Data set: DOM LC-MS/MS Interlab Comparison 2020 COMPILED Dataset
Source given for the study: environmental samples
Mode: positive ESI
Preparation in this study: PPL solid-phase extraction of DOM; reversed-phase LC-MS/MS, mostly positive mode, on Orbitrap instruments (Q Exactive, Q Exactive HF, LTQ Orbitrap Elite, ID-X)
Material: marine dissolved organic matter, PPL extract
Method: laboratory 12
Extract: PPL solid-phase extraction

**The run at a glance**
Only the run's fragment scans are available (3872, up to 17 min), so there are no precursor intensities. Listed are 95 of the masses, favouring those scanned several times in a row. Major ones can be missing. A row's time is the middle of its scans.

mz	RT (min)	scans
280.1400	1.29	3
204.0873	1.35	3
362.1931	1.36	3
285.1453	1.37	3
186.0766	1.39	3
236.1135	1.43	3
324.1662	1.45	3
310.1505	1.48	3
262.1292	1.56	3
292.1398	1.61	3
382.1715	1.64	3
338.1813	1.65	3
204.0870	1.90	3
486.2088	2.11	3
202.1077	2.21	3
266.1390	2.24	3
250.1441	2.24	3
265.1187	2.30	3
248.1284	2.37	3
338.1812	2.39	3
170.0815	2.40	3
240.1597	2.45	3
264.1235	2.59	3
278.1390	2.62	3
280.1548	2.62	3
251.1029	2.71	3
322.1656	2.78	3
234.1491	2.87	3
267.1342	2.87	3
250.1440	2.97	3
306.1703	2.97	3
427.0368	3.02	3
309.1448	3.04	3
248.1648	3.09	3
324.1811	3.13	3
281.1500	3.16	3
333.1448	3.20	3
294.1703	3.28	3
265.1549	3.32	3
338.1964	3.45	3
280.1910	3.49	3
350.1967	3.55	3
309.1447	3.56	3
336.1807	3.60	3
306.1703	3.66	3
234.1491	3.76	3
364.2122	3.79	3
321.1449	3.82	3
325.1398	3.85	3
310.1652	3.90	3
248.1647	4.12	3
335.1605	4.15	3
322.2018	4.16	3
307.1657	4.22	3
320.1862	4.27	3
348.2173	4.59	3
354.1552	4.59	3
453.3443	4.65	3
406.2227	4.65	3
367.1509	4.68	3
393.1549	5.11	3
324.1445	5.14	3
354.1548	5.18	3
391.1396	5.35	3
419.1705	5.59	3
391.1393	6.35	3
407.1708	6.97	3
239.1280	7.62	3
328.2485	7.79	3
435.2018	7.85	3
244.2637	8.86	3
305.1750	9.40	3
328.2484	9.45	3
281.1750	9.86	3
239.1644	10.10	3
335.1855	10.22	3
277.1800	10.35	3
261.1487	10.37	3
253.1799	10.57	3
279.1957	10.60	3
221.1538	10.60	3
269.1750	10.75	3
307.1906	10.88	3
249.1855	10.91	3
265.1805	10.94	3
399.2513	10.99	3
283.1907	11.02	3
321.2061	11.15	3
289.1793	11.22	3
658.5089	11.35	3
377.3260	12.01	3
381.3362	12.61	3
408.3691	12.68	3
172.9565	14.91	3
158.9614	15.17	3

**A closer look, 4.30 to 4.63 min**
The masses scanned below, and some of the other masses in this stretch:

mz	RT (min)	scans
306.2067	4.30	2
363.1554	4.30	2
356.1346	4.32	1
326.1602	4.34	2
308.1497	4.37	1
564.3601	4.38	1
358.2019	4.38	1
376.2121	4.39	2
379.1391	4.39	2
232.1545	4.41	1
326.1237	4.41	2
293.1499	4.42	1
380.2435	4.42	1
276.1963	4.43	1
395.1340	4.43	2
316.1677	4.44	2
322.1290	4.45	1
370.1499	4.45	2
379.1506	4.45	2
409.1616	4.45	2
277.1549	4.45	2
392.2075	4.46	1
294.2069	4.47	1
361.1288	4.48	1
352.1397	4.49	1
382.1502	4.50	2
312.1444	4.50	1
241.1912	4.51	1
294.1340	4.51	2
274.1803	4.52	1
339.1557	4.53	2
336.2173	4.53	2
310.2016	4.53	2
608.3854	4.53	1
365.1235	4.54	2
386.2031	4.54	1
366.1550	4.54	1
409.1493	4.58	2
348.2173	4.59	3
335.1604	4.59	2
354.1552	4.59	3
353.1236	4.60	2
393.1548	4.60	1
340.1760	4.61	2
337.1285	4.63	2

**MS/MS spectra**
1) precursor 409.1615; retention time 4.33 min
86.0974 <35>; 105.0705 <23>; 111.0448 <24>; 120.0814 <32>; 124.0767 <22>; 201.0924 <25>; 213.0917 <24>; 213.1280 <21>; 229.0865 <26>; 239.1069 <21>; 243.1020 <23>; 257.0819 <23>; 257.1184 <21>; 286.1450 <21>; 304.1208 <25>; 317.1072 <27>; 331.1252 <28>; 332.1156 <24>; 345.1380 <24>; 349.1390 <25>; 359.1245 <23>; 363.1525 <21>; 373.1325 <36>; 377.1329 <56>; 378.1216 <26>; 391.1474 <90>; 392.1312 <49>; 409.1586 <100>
Neutral losses: CH5N to 378.1216. Small ions: 124.0767 C7H10NO+, 120.0814 C8H10N+, 111.0448 C6H7O2+, 105.0705 C8H9+, 86.0974 C5H12N+. Often a marker: 120.0814 (phenylalanine immonium), 86.0974 (leucine or isoleucine immonium); isomers are possible.

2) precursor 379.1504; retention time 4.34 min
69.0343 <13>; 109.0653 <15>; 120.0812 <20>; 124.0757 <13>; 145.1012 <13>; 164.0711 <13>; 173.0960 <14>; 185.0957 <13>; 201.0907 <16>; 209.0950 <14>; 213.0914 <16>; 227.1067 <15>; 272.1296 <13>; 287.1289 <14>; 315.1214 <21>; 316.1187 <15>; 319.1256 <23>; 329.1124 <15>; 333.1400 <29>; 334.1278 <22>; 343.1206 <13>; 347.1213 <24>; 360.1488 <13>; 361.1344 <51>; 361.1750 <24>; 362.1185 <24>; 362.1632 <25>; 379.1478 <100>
Small ions: 145.1012 C11H13+, 120.0812 C8H10N+, 109.0653 C7H9O+, 69.0343 C4H5O+. Often a marker: 120.0812 (phenylalanine immonium); isomers are possible.

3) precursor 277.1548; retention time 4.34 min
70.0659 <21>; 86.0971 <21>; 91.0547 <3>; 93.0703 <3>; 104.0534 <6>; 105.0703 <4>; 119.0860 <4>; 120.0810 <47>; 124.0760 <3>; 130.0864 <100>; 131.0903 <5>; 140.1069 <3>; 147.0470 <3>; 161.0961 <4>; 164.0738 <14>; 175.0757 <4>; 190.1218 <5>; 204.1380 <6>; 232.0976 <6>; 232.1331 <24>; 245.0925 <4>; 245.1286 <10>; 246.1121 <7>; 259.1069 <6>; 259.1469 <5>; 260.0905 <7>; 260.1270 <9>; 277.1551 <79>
Ion formula C15H21N2O3+; adduct and structure open. (p = 1.00)

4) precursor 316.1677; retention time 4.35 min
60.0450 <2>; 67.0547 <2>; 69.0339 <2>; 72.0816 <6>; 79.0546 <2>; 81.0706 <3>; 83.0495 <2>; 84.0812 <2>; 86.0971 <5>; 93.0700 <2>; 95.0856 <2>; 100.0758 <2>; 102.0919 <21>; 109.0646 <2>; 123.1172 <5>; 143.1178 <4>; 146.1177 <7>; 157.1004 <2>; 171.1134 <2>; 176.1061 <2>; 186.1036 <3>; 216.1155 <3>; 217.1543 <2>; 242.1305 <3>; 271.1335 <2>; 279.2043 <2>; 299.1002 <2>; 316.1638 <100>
Small ions: 123.1172 C9H15+, 102.0919 C5H12NO+, 86.0971 C5H12N+, 81.0706 C6H9+, 72.0816 C4H10N+. Often a marker: 86.0971 (leucine or isoleucine immonium); isomers are possible.

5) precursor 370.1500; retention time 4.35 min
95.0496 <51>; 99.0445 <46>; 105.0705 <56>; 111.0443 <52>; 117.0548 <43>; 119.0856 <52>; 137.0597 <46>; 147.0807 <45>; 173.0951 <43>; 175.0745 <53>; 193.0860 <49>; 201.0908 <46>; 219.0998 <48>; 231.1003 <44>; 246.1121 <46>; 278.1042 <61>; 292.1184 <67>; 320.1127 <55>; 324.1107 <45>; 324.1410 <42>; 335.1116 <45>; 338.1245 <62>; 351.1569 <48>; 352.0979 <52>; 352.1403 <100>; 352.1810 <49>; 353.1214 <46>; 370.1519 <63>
Peaks explained: 352.1403 C17H22NO7+, 338.1245 C16H20NO7+, 292.1184 C15H18NO5+. Ion formula C17H24NO8+; adduct and structure open. (p = 0.99)

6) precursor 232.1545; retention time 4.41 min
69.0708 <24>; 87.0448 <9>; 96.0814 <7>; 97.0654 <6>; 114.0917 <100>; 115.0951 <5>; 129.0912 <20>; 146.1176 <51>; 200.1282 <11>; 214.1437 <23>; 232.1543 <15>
Fragments: 146.1176 C7H16NO2+, 114.0917 C6H12NO+. Ion formula C11H22NO4+; adduct and structure open. (p = 1.00) Likely class: Fatty Acyls.

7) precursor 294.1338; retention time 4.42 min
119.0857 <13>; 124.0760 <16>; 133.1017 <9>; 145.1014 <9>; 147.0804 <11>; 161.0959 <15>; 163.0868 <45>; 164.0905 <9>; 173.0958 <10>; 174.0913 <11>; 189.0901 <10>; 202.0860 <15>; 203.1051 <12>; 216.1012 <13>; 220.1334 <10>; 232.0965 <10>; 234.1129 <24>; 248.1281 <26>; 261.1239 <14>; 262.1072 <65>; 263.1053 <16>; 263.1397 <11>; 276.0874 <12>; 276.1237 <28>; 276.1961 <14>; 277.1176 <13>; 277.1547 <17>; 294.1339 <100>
Neutral losses: H2O to 276.1237, CH4O to 262.1072, CH2O2 to 248.1281, C2H4O2 to 234.1129. Fragments: 276.1237 C15H18NO4+, 262.1072 C14H16NO4+, 248.1281 C14H18NO3+. C15H20NO5+; most likely C15H19NO5 as [M+H]+. No structure assigned. (p = 0.78)

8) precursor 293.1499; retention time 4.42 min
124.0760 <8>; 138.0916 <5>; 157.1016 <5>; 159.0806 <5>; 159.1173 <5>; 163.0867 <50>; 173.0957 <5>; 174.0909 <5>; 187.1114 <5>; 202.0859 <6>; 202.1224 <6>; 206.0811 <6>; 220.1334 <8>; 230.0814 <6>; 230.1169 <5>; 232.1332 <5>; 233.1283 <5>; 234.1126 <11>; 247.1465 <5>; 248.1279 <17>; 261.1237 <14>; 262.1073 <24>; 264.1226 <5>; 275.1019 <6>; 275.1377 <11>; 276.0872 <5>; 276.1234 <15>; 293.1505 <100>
Ion formula C15H21N2O4+; adduct and structure open. (p = 0.99)

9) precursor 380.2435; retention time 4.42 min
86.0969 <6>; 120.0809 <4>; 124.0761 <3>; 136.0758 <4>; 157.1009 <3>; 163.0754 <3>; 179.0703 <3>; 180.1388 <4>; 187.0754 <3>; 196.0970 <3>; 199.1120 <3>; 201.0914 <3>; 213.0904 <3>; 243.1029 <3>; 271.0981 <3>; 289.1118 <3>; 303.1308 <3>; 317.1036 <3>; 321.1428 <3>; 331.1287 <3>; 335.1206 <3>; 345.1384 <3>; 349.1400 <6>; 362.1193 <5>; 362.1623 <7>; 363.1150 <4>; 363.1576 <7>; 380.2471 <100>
Tentative composition C21H34NO5+.

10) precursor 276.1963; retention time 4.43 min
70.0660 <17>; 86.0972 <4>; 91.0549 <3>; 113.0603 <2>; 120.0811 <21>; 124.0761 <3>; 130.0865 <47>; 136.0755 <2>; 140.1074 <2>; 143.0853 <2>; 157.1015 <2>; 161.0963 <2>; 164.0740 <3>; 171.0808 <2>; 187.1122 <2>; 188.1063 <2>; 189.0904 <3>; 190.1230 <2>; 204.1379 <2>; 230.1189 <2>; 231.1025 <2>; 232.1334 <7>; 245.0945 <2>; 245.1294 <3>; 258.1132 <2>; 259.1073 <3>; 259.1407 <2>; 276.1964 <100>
Assigned product ions: 232.1334 C14H18NO2+, 130.0865 C6H12NO2+, 120.0811 C8H10N+, 70.0660 C4H8N+. Ion formula C17H26NO2+; adduct and structure open. (p = 0.99)

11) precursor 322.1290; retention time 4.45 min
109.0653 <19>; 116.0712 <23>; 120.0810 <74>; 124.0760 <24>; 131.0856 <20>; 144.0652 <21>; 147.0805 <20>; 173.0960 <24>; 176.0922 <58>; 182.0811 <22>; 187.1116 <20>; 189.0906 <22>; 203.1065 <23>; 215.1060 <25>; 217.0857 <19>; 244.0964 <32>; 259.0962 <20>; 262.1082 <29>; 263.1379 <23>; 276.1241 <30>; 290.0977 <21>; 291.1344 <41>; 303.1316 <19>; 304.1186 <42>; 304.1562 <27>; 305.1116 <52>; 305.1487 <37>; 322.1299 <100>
Neutral losses: H2O to 304.1186, CH2O2 to 276.1241, C2H4O2 to 262.1082. Assigned product ions: 304.1186 C16H18NO5+, 276.1241 C15H18NO4+, 262.1082 C14H16NO4+, 244.0964 C14H14NO3+, 176.0922 C7H14NO4+, 120.0810 C8H10N+. Tentative composition C16H20NO6+. (p = 0.72)

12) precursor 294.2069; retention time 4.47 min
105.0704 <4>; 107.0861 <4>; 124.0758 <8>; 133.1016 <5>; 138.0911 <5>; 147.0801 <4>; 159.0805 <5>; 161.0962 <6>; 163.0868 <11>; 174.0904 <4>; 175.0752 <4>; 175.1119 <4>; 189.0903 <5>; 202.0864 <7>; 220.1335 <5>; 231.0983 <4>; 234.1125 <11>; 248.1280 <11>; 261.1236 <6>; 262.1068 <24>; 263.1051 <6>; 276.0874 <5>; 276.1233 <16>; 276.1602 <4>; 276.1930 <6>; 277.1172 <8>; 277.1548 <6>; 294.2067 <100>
Tentative composition C17H28NO3+.

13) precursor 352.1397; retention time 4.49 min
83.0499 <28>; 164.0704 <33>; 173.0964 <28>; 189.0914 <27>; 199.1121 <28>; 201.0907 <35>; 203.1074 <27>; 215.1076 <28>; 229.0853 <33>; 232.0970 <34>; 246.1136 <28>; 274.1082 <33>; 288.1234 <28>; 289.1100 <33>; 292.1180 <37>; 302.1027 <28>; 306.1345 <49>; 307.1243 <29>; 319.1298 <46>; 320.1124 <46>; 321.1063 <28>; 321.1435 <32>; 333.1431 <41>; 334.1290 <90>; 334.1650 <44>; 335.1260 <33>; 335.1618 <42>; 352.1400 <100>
Ion formula C17H22NO7+; adduct and structure open. (p = 0.97)

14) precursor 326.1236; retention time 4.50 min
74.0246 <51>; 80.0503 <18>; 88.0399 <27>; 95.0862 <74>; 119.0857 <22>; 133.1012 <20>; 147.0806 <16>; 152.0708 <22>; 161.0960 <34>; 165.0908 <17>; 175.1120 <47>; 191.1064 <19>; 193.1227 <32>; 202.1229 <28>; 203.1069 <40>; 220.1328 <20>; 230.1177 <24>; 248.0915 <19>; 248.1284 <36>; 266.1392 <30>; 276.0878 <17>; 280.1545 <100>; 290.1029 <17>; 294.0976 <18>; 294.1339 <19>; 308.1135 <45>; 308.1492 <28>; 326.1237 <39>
Neutral losses: H2O to 308.1135, CH4O to 294.0976, 2 H2O to 290.1029. Tentative composition C15H20NO7+. (p = 0.75)

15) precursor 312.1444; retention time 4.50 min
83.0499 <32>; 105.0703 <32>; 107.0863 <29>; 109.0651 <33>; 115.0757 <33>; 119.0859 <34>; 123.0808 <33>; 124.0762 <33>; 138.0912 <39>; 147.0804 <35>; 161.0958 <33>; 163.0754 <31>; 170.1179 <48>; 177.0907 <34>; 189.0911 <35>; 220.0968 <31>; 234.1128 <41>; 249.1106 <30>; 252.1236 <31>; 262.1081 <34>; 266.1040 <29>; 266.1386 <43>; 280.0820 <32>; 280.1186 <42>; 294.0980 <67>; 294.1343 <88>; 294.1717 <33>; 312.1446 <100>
Neutral losses: H2O to 294.1343, CH4O to 280.1186, CH2O2 to 266.1386, C8H13NO5 to 109.0651. C15H22NO6+; most likely C15H21NO6 as [M+H]+. No structure assigned. (p = 0.84).
Chance of each structure for C15H21NO6 [M+H]+:
  Domoic acid, CC(=CC=CC(C)C(=O)O)C1CNC(C(=O)O)C1CC(=O)O, p=0.44
  Spirostaphylotrichin X, CCC=C1C=CC(=O)C(O)C12C(=O)N(OC)C(C)(OC)C2O, p=0.03
  other, p=0.53

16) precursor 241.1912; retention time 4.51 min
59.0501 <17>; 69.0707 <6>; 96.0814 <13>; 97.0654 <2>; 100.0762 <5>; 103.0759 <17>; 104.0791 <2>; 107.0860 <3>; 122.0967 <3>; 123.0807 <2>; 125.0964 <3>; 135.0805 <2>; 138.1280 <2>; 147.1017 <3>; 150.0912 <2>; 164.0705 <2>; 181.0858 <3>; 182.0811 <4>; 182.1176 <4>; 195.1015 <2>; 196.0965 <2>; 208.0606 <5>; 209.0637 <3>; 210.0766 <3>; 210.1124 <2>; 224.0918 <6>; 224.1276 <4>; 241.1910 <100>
Neutral losses: C3H9N to 182.1176. C13H25N2O2+; most likely C13H24N2O2 as [M+H]+. No structure assigned. This scan alone may not settle the call. (p = 0.83)

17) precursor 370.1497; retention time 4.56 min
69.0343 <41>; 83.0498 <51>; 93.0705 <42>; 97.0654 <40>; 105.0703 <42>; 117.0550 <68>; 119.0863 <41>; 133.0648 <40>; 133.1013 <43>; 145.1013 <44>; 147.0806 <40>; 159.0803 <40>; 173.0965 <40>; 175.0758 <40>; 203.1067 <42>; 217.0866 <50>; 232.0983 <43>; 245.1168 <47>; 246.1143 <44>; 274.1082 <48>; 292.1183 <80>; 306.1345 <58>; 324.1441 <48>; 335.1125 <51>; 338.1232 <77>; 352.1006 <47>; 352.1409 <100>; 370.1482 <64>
Ion formula C17H24NO8+; adduct and structure open. (p = 0.98)

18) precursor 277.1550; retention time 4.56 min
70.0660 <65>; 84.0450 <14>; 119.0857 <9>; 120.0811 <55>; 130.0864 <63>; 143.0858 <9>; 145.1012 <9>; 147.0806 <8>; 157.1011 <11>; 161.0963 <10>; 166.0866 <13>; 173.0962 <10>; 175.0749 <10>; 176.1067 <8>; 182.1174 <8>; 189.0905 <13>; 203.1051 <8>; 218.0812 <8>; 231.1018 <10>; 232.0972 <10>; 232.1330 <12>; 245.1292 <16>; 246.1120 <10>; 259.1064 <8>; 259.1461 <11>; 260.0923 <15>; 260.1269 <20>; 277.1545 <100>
C15H21N2O3+; most likely C15H20N2O3 as [M+H]+. No structure assigned. (p = 0.88) Likely class: Carboxylic acids and derivatives.

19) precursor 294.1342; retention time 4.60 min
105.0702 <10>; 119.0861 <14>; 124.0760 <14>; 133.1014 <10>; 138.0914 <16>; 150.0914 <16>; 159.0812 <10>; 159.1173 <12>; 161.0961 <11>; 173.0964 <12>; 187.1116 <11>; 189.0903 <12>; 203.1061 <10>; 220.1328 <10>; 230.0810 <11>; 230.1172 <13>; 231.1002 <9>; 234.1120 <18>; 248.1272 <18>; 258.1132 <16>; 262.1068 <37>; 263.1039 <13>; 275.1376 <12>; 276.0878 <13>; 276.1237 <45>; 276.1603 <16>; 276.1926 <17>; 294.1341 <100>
Ion formula C15H20NO5+; adduct and structure open. (p = 0.92)

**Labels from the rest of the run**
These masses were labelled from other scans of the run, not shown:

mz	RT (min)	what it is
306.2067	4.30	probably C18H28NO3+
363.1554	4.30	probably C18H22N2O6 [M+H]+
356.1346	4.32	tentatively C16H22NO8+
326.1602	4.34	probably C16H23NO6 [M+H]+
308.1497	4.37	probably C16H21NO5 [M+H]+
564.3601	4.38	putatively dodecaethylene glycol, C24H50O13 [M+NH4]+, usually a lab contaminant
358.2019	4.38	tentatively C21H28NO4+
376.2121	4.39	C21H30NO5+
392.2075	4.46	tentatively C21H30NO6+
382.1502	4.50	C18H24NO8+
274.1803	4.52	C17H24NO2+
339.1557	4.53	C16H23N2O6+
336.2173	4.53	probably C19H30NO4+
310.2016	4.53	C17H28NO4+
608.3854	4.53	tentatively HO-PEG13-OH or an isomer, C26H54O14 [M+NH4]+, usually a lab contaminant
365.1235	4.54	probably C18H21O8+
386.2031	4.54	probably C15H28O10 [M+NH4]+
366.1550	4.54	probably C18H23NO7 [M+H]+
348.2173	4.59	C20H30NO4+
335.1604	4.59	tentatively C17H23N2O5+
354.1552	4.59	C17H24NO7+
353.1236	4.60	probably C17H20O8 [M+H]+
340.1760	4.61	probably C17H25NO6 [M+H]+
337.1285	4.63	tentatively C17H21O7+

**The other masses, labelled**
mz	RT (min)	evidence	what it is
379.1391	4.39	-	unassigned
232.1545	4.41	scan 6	C11H22NO4+
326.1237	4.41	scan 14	tentatively C15H20NO7+
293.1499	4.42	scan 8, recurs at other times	C15H21N2O4+ (perhaps background, or a peak's tail)
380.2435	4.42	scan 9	tentatively C21H34NO5+
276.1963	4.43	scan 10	C17H26NO2+
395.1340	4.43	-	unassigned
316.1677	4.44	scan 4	unassigned
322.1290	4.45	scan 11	tentatively C16H20NO6+
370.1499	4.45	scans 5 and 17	C17H24NO8+
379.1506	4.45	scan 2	unassigned
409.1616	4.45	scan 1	unassigned
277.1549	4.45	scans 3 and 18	probably C15H20N2O3 [M+H]+
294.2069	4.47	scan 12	tentatively C17H28NO3+
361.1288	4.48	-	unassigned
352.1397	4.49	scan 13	C17H22NO7+
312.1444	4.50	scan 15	probably C15H21NO6 [M+H]+
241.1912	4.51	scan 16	probably C13H24N2O2 [M+H]+
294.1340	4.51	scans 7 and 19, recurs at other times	probably C15H19NO5 [M+H]+ (perhaps background, or a peak's tail)
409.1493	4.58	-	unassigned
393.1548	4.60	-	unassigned